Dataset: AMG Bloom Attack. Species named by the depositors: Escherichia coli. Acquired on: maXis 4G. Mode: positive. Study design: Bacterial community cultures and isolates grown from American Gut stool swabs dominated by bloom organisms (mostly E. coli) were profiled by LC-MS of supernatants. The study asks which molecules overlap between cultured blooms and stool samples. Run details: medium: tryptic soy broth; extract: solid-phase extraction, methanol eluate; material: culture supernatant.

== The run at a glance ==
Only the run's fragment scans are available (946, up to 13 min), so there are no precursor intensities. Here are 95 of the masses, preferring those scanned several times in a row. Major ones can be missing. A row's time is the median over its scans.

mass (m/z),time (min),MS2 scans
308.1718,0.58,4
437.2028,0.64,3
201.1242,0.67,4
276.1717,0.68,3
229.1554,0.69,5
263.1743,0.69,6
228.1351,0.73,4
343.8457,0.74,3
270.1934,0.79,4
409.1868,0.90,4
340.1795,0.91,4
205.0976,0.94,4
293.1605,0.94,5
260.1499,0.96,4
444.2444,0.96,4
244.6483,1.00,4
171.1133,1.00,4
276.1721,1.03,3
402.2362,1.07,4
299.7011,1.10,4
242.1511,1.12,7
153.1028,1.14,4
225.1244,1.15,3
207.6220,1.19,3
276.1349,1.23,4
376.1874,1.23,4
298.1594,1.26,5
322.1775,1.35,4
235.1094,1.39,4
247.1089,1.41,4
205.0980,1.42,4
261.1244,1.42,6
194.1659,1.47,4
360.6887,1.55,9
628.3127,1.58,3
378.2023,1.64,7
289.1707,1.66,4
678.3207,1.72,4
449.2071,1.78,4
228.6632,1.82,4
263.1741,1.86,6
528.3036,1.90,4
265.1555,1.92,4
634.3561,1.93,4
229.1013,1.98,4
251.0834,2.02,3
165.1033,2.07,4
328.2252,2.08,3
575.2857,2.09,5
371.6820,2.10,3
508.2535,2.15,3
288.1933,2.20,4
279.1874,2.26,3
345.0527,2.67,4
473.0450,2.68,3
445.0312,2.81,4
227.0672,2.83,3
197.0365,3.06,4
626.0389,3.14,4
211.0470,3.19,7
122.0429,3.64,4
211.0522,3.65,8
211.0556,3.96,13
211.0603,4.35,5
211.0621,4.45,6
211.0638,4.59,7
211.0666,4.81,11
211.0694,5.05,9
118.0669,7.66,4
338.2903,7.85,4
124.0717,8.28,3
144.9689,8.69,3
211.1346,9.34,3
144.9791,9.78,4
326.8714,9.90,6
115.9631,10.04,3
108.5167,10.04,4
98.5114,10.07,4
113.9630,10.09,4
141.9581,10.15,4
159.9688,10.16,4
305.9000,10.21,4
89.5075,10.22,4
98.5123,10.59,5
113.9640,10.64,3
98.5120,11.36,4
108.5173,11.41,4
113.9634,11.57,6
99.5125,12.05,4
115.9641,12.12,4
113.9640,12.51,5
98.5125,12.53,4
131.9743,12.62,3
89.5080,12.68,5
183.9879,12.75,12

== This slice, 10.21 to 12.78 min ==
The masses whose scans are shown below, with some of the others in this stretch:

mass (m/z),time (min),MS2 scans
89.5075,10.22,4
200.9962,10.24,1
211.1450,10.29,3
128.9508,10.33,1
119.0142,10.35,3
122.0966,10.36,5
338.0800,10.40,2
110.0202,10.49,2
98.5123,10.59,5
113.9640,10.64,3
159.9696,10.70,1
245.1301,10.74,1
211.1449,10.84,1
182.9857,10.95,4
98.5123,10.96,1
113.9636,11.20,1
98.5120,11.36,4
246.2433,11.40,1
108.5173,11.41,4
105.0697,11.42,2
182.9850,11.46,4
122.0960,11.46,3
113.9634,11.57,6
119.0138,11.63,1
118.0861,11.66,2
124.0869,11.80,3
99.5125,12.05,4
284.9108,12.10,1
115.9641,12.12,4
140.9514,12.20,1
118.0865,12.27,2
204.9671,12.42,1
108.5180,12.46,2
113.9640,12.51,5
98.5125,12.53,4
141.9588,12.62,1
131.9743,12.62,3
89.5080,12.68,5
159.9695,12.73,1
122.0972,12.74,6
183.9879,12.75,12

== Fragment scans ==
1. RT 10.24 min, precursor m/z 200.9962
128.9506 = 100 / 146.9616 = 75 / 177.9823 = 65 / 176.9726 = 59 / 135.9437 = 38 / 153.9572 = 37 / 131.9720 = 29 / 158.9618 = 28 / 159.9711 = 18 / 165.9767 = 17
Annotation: Reads as inorganic or metal-containing ion. Estimated probability 0.80.

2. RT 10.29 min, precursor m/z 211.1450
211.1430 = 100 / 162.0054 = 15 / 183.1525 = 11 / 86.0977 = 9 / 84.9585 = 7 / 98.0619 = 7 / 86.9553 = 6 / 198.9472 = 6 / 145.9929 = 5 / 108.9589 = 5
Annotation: Tentative composition C11H19N2O2+. A better scan would help confirm this.

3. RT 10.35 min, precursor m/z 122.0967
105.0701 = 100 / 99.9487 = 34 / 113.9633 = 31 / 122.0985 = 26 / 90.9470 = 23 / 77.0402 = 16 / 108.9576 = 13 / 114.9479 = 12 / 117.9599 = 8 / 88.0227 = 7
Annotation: Ion formula C8H12N+; adduct and structure open. Some main peaks are unassigned, so the spectrum may be mixed.

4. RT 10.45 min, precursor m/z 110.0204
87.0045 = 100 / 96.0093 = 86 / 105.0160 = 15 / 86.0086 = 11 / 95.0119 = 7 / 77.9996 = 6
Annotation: Reads as inorganic or metal-containing ion. A better scan would help confirm this. Estimated probability 0.90.

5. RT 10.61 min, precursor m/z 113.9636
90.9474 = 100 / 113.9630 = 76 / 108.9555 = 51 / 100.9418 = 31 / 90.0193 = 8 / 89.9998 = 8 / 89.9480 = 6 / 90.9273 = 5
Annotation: Reads as inorganic or metal-containing ion. Estimated probability 0.80.

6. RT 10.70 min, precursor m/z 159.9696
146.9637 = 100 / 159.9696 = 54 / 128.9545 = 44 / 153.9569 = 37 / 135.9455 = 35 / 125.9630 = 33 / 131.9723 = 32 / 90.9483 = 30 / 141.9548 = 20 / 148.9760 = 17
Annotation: Reads as inorganic or metal-containing ion. Estimated probability 0.80.

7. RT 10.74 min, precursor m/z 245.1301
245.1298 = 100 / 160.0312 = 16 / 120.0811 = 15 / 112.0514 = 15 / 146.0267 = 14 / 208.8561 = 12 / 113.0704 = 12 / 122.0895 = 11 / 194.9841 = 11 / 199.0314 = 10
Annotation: Tentative composition C14H17N2O2+. A better scan would help confirm this.

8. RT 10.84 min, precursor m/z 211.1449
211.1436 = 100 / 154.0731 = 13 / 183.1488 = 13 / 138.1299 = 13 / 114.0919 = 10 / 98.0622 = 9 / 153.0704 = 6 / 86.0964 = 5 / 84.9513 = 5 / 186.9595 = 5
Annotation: [M+H]+ of C11H18N2O2; probably Cyclo(proline-leucine), CC(C)CC1NC(=O)C2CCCN2C1=O or a near isomer.

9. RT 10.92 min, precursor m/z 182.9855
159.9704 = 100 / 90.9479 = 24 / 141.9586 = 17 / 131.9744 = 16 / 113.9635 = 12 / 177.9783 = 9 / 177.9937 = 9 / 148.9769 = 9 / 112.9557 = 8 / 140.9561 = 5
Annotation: Reads as inorganic or metal-containing ion. Estimated probability 0.80.

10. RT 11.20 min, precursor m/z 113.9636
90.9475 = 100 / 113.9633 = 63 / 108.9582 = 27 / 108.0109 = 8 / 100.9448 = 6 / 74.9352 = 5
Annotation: Reads as inorganic or metal-containing ion. Estimated probability 0.80.

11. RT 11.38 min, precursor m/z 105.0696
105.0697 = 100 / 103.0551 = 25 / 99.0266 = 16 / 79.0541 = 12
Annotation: Ion formula C8H9+; adduct and structure open.

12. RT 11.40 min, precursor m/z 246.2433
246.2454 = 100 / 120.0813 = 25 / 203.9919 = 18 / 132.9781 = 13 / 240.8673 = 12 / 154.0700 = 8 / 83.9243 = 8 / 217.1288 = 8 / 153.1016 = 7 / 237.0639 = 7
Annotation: Unknown.

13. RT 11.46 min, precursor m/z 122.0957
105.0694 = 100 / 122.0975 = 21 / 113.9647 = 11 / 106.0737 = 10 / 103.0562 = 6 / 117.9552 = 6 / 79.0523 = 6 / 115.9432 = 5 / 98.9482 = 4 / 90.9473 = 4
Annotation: Ion formula C8H12N+; adduct and structure open. A better scan would help confirm this. Estimated probability 0.97.
Annotated peaks:
- 122.0975 = C8H12N+ precursor
- 105.0694 = C8H9+ (NH3 lost)

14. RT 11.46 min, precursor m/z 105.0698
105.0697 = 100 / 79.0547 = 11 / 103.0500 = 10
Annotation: Ion formula C8H9+; adduct and structure open. Estimated probability 1.00.
Annotated peaks:
- 105.0697 = C8H9+ precursor
- 79.0547 = C6H7+ (C2H2 lost)
Chance of each structure for C8H10O [M+H-H2O]+:
- 25% 1-Phenylethanol, CC(O)c1ccccc1
- 4% 1-ethenylcyclohexa-2,4-dien-1-ol, C=CC1(O)C=CC=CC1
- 71% not listed

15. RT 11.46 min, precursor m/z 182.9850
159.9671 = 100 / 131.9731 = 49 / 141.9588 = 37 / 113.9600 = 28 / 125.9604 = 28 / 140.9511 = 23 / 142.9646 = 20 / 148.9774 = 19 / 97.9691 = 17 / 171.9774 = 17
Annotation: Reads as inorganic or metal-containing ion. A better scan would help confirm this. Estimated probability 0.78.

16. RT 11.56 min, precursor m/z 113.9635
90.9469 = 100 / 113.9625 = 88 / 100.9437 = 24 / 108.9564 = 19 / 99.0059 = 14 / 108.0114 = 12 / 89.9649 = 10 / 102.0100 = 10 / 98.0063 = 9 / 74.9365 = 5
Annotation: Reads as inorganic or metal-containing ion. Estimated probability 0.80.

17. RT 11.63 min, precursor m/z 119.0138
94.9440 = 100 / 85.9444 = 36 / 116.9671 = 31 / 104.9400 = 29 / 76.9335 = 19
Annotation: Reads as inorganic or metal-containing ion. A better scan would help confirm this. Estimated probability 0.78.

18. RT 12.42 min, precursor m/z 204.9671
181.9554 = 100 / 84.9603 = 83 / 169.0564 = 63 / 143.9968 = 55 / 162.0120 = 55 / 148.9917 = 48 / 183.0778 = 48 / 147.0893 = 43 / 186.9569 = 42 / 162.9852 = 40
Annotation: Losses from the precursor: H2O to 186.9569.

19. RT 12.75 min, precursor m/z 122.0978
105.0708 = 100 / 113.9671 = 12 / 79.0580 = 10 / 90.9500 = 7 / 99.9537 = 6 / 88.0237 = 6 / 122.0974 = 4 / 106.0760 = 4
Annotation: Ion formula C8H12N+; adduct and structure open. Estimated probability 0.96. Likely class: Benzene and substituted derivatives. A better scan would help confirm this.
Annotated peaks:
- 122.0974 = C8H12N+ precursor
- 105.0708 = C8H9+ (NH3 lost)

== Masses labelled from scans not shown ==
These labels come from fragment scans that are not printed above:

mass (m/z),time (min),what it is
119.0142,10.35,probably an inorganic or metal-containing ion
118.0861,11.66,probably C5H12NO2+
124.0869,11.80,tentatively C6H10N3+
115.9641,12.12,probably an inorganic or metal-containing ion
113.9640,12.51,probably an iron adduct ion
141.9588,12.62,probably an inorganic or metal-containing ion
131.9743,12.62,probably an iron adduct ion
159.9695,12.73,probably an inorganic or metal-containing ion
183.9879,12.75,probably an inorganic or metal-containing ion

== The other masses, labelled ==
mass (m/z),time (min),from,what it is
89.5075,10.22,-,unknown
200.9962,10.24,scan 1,probably an inorganic or metal-containing ion
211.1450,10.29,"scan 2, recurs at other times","tentatively C11H19N2O2+ (perhaps background, or a peak's tail)"
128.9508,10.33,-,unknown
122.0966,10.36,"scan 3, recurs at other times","probably C8H12N+ (the spectrum may be mixed) (perhaps background, or a peak's tail)"
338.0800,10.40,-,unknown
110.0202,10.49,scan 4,probably an inorganic or metal-containing ion
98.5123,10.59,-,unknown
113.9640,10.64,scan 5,probably an inorganic or metal-containing ion
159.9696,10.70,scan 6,probably an inorganic or metal-containing ion
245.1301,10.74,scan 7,tentatively C14H17N2O2+
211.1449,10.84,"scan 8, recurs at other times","likely Cyclo(proline-leucine) or an isomer, C11H18N2O2 [M+H]+ (perhaps background, or a peak's tail)"
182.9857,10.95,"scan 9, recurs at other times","probably an inorganic or metal-containing ion (perhaps background, or a peak's tail)"
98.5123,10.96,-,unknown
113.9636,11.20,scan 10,probably an inorganic or metal-containing ion
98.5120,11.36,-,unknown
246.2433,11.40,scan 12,unknown
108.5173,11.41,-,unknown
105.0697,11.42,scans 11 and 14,probably C8H9+
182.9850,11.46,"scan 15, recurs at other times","probably an inorganic or metal-containing ion (perhaps background, or a peak's tail)"
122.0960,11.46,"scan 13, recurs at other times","probably C8H12N+ (perhaps background, or a peak's tail)"
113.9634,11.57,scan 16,probably an inorganic or metal-containing ion
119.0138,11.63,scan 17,probably an inorganic or metal-containing ion
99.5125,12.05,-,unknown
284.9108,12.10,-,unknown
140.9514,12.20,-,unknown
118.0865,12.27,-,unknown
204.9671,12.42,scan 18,unknown
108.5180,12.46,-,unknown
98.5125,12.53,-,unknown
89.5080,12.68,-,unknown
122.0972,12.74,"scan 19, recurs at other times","probably C8H12N+ (perhaps background, or a peak's tail)"